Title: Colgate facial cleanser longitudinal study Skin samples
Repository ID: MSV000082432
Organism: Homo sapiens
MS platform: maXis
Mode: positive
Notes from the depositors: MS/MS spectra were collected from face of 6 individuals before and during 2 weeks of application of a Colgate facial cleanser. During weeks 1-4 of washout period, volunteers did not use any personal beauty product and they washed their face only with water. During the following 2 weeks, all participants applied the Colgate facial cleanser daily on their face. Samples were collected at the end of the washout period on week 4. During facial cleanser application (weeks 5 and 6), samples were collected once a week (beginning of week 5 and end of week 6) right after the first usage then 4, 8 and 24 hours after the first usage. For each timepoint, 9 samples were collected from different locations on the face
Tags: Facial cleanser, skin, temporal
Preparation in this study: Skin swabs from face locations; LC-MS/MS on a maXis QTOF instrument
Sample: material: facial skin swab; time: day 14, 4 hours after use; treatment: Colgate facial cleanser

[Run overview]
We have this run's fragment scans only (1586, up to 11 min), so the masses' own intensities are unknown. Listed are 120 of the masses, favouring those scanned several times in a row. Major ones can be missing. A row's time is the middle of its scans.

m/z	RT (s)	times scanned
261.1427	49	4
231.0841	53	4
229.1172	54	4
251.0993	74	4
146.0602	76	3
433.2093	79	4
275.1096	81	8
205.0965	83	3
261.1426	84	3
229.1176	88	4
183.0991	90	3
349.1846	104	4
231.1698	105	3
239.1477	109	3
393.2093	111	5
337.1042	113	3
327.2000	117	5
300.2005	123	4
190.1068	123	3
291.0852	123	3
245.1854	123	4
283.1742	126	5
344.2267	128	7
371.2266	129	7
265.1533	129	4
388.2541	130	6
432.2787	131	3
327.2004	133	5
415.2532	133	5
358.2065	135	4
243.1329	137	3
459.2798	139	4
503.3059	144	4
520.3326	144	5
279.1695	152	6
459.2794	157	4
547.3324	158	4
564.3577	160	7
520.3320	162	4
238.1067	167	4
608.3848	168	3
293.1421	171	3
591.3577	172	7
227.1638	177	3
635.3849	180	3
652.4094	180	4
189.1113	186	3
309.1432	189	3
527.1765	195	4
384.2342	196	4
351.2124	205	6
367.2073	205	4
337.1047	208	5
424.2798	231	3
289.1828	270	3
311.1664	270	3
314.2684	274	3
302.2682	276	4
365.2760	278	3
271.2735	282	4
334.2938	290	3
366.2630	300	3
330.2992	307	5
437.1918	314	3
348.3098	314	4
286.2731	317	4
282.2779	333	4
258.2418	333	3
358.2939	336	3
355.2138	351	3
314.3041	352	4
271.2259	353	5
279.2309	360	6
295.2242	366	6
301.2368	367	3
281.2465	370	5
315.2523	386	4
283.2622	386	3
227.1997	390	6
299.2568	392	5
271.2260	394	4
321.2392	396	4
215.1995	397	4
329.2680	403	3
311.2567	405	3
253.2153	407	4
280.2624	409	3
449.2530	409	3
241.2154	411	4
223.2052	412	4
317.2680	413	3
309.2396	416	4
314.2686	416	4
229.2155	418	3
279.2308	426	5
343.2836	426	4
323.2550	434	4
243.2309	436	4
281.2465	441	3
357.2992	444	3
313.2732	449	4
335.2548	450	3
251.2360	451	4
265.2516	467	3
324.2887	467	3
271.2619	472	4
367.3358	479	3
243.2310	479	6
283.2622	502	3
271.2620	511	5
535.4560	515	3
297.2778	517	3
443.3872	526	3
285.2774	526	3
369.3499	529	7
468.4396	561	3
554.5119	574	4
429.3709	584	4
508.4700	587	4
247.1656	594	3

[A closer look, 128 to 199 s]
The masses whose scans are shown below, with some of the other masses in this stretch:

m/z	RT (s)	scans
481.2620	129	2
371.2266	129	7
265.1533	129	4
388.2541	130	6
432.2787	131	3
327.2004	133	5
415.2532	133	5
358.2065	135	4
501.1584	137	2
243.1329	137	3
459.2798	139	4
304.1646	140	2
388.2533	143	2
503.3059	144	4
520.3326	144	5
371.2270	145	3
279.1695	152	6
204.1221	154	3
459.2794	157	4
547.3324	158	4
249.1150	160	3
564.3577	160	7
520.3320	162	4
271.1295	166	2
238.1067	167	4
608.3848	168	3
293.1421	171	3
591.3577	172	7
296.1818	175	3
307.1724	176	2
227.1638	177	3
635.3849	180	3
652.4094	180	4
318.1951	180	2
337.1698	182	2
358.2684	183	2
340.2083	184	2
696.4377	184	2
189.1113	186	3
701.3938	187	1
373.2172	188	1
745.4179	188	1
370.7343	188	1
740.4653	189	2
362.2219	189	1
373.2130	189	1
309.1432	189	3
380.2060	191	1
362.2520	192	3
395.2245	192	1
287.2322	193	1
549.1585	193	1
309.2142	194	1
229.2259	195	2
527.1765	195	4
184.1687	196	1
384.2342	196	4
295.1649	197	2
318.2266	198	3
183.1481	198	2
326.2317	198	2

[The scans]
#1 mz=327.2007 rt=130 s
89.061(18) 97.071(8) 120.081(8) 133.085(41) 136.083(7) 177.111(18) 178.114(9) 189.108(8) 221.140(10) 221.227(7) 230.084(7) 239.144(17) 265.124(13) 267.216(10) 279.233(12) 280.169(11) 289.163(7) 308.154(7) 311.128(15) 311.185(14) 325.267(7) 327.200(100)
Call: Small ions: 120.081 C8H10N+.

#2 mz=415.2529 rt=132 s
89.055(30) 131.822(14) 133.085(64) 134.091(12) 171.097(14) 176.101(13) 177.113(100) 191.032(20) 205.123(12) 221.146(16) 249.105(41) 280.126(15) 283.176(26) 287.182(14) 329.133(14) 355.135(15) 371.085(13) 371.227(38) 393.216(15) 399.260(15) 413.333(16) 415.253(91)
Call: Ion formula C18H39O10+; adduct and structure open.

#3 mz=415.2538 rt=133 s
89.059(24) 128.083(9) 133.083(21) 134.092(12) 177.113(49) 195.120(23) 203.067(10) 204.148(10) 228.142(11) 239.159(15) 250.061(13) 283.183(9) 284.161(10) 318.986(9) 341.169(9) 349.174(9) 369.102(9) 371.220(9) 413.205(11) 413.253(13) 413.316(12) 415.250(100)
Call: Tentative composition C18H39O10+.

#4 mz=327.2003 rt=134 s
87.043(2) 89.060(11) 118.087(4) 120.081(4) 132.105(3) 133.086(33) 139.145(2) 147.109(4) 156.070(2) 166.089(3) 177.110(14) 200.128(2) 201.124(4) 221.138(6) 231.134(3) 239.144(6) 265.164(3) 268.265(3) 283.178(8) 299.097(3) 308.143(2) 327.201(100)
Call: Small ions: 120.081 C8H10N+, 89.060 C4H9O2+, 87.043 C4H7O2+.

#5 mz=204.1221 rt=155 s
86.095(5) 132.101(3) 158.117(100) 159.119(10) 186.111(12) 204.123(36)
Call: Ion formula C9H18NO4+; adduct and structure open. Estimated probability 0.92. Class: Carboxylic acids and derivatives.
Annotated peaks: 204.123 C9H18NO4+ (precursor); 186.111 C9H16NO3+ (loss of H2O); 158.117 C8H16NO2+ (loss of CH2O2); 86.095 C5H12N+

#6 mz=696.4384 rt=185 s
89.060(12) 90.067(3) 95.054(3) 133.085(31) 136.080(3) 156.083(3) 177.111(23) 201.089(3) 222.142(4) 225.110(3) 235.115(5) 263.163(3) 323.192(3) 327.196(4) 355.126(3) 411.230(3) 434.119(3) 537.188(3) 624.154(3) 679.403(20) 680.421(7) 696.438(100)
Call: Likely HO-PEG15-OH, OCCOCCOCCOCCOCCOCCOCCOCCOCCOCCOCCOCCOCCOCCOCCO (C30H62O16, [M+NH4]+). Estimated probability 0.83.
Possible structures for C30H62O16 [M+NH4]+ (probability): HO-PEG15-OH, OCCOCCOCCOCCOCCOCCOCCOCCOCCOCCOCCOCCOCCOCCOCCO, p=0.83; something else, p=0.17
Annotated peaks: 696.438 C30H66NO16+ (precursor); 679.403 C30H63O16+ (loss of NH3); 263.163 C16H23O3+; 225.110 C12H17O4+; 201.089 C13H13O2+; 177.111 C8H17O4+ (piece *CCOCCOCCOCCO); 133.085 C6H13O3+ (piece *CCOCCOCCO); 89.060 C4H9O2+ (piece *CCOCCO)

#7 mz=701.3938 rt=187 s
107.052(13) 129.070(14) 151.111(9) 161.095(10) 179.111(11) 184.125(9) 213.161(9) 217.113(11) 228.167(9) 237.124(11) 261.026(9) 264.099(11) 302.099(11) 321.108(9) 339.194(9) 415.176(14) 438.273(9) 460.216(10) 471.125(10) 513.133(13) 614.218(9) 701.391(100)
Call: Appears at about the same time as scan 6, and the two masses fit one molecule, C30H62O16, as [M+NH4]+ there and [M+Na]+ here. So this ion is probably C30H62NaO16+.

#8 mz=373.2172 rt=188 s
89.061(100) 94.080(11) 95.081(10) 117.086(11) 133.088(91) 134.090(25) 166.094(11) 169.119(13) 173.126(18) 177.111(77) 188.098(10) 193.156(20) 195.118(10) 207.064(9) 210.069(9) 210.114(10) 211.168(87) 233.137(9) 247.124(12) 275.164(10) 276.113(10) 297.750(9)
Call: Neutral losses: C6H12O6 to 193.156. Small ions: 89.061 C4H9O2+.

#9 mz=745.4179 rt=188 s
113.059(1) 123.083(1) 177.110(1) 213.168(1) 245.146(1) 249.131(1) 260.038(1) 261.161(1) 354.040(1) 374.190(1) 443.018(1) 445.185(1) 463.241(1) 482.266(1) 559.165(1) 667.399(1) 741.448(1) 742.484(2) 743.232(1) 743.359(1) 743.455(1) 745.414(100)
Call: Tentative composition C32H66NaO17+. Another ion of the same compound would help confirm this.

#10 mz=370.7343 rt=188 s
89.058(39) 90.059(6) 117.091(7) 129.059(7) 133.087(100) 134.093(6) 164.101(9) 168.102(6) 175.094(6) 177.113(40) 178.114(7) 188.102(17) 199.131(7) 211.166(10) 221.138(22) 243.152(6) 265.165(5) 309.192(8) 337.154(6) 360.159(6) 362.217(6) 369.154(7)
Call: Small ions: 117.091 C6H13O2+, 89.058 C4H9O2+.

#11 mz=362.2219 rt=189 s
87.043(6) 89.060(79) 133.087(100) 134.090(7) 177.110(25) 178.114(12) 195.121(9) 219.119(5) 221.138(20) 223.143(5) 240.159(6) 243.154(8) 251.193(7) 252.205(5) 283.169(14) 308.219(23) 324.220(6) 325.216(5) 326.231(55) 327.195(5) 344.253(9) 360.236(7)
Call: Small ions: 89.060 C4H9O2+, 87.043 C4H7O2+.

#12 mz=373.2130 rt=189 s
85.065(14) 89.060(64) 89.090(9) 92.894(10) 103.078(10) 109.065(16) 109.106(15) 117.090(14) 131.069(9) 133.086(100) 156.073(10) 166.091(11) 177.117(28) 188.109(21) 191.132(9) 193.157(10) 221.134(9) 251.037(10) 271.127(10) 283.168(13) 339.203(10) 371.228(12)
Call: Small ions: 89.060 C4H9O2+.

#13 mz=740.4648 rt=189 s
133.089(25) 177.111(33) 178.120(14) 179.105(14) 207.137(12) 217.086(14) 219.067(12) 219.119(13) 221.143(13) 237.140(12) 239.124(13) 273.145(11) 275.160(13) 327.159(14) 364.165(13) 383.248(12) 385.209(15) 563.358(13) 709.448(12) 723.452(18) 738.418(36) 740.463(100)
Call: Tentative composition C32H70NO17+. This scan alone may not settle the call. Estimated probability 0.74.
Annotated peaks: 740.463 C32H70NO17+ (precursor); 327.159 C20H23O4+; 217.086 C13H13O3+; 207.137 C13H19O2+; 179.105 C11H15O2+; 177.111 C8H17O4+

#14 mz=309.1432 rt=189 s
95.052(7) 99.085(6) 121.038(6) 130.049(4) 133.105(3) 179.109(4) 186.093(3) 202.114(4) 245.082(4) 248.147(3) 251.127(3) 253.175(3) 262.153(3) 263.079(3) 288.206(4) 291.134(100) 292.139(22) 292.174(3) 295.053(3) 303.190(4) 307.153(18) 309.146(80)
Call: Tentative formulas, best first: C15H21N2O5+ 0.73. The first would be C15H20N2O5 as [M+H]+. Assuming C15H21N2O5+: peaks explained: 291.134 C15H19N2O4+, 130.049 C5H8NO3+, 121.038 C6H5N2O+.

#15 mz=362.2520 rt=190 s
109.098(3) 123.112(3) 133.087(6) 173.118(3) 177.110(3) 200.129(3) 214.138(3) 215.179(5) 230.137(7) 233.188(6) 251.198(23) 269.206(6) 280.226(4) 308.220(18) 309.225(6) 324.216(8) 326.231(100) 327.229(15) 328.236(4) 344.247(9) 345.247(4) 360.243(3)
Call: C18H36NO6+; most likely C18H35NO6 as [M+H]+. No structure assigned. Estimated probability 0.96. Class: Carboxylic acids and derivatives.
Possible structures for C18H35NO6 [M+H]+ (probability): O=C(O)CNC(=O)CCCCCCCC(O)C(O)CCCCCCO (in silico), p=0.17; something else, p=0.83
Annotated peaks: 326.231 C18H32NO4+ (loss of 2 H2O); 308.220 C18H30NO3+ (loss of 3 H2O); 280.226 C17H30NO2+; 233.188 C16H25O+; 230.137 C11H20NO4+; 215.179 C16H23+

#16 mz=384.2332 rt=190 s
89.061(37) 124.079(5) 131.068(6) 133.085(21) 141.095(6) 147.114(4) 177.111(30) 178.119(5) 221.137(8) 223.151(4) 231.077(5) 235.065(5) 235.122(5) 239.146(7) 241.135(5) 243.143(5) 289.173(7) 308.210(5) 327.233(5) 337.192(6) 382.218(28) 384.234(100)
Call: Appears at about the same time as scan 15, and together they fit one molecule, C18H35NO6, as [M+H]+ there and [M+Na]+ here. That would make the ion C18H35NNaO6+.

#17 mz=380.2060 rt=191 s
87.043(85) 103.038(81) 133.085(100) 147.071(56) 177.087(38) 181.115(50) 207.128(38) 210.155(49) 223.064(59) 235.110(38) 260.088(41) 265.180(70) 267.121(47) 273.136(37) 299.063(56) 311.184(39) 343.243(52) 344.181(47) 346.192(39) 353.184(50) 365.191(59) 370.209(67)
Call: C20H30NO6+; most likely C20H29NO6 as [M+H]+. No structure assigned.

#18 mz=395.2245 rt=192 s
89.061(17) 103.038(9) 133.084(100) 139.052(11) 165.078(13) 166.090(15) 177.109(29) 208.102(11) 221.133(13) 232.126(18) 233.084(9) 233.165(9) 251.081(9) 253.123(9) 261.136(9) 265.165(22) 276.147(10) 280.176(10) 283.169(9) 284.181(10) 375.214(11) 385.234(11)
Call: Tentative composition C18H35O9+. This scan alone may not settle the call.

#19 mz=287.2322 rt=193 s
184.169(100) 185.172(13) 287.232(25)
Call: Likely carboxymethyl-dimethyl-[3-(octanoylamino)propyl]azanium, CCCCCCCC(=O)NCCC[N+](C)(C)CC(=O)[O-] (C15H30N2O3, [M+H]+). Estimated probability 0.82.
Possible structures for C15H30N2O3 [M+H]+ (probability): carboxymethyl-dimethyl-[3-(octanoylamino)propyl]azanium, CCCCCCCC(=O)NCCC[N+](C)(C)CC(=O)[O-], p=0.82; something else, p=0.18
Annotated peaks: 287.232 C15H31N2O3+ (precursor); 184.169 C11H22NO+ (piece *CCCNC(=O)CCCCCCC)

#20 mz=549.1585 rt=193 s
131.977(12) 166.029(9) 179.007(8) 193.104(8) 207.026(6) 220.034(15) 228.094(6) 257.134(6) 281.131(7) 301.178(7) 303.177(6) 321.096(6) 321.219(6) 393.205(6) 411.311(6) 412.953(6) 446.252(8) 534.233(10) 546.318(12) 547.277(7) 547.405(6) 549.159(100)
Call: Tentative composition C24H30NaO13+. This scan alone may not settle the call.

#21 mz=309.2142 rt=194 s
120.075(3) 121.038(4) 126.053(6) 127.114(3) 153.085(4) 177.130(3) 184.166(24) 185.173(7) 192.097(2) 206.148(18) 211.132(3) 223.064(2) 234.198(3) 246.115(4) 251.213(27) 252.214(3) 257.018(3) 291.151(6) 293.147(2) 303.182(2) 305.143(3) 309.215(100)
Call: Elutes with scan 19, and together they fit one molecule, C15H30N2O3, as [M+H]+ there and [M+Na]+ here. So this ion is probably C15H30N2NaO3+.

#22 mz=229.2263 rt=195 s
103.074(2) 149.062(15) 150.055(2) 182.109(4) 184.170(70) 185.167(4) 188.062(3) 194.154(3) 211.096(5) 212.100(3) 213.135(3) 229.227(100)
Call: C13H29N2O+; most likely C13H28N2O as [M+H]+. No structure assigned. This scan alone may not settle the call. Estimated probability 0.85.
Possible structures for C13H28N2O [M+H]+ (probability): N-[3-(dimethylamino)propyl]octanamide, CCCCCCCC(=O)NCCCN(C)C, p=0.25; N-[2-(dimethylamino)ethyl]nonanamide, CCCCCCCCC(=O)NCCN(C)C, p=0.20; something else, p=0.55
Annotated peaks: 229.227 C13H29N2O+ (precursor); 184.170 C11H22NO+ (loss of C2H7N)

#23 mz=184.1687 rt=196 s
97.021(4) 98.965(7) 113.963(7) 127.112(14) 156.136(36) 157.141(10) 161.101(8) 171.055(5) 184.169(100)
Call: C11H22NO+; most likely C11H21NO as [M+H]+. No structure assigned. This scan alone may not settle the call. Estimated probability 0.79.
Possible structures for C11H21NO [M+H]+ (probability): N-hexylcyclobutanecarboxamide, CCCCCCNC(=O)C1CCC1, p=0.12; something else, p=0.88
Annotated peaks: 184.169 C11H22NO+ (precursor); 156.136 C9H18NO+ (loss of C2H4); 127.112 C8H15O+ (loss of C3H7N)

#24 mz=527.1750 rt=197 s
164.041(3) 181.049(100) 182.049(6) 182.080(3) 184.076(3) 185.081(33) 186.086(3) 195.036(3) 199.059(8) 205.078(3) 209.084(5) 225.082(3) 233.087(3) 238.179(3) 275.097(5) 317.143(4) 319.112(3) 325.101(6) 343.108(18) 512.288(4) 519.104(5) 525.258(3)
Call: C24H31O13+; most likely C24H30O13 as [M+H]+. No structure assigned. This scan alone may not settle the call. Estimated probability 0.76.
Possible structures for C24H30O13 [M+H]+ (probability): COc1cc(C(=O)OCC2OC(Oc3cc(OC)c(OC)c(OC)c3)C(O)C(O)C2O)cc(OC)c1O, p=0.15; something else, p=0.85
Annotated peaks: 275.097 C8H19O10+; 199.059 C9H11O5+; 185.081 C9H13O4+; 181.049 C9H9O4+

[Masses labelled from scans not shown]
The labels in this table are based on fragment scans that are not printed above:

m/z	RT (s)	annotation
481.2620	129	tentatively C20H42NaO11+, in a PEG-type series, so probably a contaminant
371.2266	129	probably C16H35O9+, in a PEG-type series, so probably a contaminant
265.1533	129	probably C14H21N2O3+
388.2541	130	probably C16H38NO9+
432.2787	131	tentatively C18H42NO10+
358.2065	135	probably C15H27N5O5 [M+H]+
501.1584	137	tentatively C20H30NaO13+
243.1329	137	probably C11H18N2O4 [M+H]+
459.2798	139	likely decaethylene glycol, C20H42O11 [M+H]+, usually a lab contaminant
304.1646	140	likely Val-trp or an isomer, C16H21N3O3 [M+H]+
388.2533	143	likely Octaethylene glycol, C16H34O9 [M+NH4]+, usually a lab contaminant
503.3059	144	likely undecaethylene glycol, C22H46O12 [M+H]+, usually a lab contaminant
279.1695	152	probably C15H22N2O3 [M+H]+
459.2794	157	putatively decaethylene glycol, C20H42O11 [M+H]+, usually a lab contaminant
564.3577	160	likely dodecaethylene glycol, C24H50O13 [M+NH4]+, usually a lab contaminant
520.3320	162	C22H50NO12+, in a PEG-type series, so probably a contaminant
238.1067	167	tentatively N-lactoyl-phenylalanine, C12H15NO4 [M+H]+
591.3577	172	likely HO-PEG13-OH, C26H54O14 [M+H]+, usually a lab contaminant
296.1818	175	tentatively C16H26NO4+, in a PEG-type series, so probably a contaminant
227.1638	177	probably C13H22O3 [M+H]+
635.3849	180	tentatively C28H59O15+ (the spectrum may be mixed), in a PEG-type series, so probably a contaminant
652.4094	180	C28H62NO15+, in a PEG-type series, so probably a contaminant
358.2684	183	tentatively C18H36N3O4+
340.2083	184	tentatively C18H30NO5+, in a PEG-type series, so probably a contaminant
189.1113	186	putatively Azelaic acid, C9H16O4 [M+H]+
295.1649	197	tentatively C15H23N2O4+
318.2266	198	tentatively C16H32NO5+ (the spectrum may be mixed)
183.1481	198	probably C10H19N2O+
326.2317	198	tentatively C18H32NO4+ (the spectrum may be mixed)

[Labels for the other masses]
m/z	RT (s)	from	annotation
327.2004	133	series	likely a PEG-type polymer or detergent, in a series with steps of C2H4O
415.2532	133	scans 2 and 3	probably C18H39O10+, in a PEG-type series, so probably a contaminant
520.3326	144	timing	probably [M+NH4]+ of the molecule that gives 503.3059 (likely undecaethylene glycol), usually a lab contaminant
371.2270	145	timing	probably [M+H]+ of the molecule that gives 388.2533 (likely Octaethylene glycol), usually a lab contaminant
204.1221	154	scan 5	C9H18NO4+
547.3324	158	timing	probably [M+H]+ of the molecule that gives 564.3577 (likely dodecaethylene glycol), usually a lab contaminant
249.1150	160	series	likely a PEG-type polymer or detergent, in a series with steps of C2H4O
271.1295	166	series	likely a PEG-type polymer or detergent, in a series with steps of C2H4O
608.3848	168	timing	probably [M+NH4]+ of the molecule that gives 591.3577 (likely HO-PEG13-OH), usually a lab contaminant
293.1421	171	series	likely a PEG-type polymer or detergent, in a series with steps of C2H4O
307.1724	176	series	likely a PEG-type polymer or detergent, in a series with steps of C2H4O
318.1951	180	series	likely a PEG-type polymer or detergent, in a series with steps of C2H4O
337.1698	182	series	likely a PEG-type polymer or detergent, in a series with steps of C2H4O
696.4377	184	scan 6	likely HO-PEG15-OH, C30H62O16 [M+NH4]+, usually a lab contaminant
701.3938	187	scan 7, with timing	probably [M+Na]+ of the molecule that gives 696.4377 (likely HO-PEG15-OH), usually a lab contaminant
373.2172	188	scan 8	unknown
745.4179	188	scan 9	tentatively C32H66NaO17+
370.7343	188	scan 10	unknown
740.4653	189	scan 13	tentatively C32H70NO17+, in a PEG-type series, so probably a contaminant
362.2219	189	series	likely a PEG-type polymer or detergent, in a series with steps of C2H4O
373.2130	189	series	likely a PEG-type polymer or detergent, in a series with steps of C2H4O
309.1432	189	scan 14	unknown
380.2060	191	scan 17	probably C20H29NO6 [M+H]+
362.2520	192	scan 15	probably C18H35NO6 [M+H]+
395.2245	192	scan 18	tentatively C18H35O9+, in a PEG-type series, so probably a contaminant
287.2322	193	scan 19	likely carboxymethyl-dimethyl-[3-(octanoylamino)propyl]azanium, C15H30N2O3 [M+H]+, usually a lab contaminant
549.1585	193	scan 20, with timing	probably [M+Na]+ of the molecule that gives 527.1765 (C24H30O13)
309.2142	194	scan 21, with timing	probably [M+Na]+ of the molecule that gives 287.2322 (C15H30N2O3), usually a lab contaminant
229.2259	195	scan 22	probably C13H28N2O [M+H]+
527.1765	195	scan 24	probably C24H30O13 [M+H]+
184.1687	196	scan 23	probably C11H21NO [M+H]+
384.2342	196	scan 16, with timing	probably [M+Na]+ of the molecule that gives 362.2520 (C18H35NO6)

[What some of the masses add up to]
- At 143 s, 2 masses probably come from one molecule, likely Octaethylene glycol (C16H34O9), usually a lab contaminant: 388.2533 [M+NH4]+ and 371.2270 [M+H]+.
- At 144 s, 2 masses probably come from one molecule, likely undecaethylene glycol (C22H46O12), usually a lab contaminant: 503.3059 [M+H]+ and 520.3326 [M+NH4]+.
- At 160 s, 2 masses probably come from one molecule, likely dodecaethylene glycol (C24H50O13), usually a lab contaminant: 564.3577 [M+NH4]+ and 547.3324 [M+H]+.
- At 172 s, 2 masses probably come from one molecule, likely HO-PEG13-OH (C26H54O14), usually a lab contaminant: 591.3577 [M+H]+ and 608.3848 [M+NH4]+.
- At 184 s, 2 masses probably come from one molecule, likely HO-PEG15-OH (C30H62O16), usually a lab contaminant: 696.4377 [M+NH4]+ and 701.3938 [M+Na]+.
- At 192 s, 2 masses probably come from one molecule, C18H35NO6: 362.2520 [M+H]+ and 384.2342 [M+Na]+.
- At 193 s, 2 masses probably come from one molecule, likely carboxymethyl-dimethyl-[3-(octanoylamino)propyl]azanium (C15H30N2O3), usually a lab contaminant: 287.2322 [M+H]+ and 309.2142 [M+Na]+.
- At 195 s, 2 masses probably come from one molecule, C24H30O13: 527.1765 [M+H]+ and 549.1585 [M+Na]+.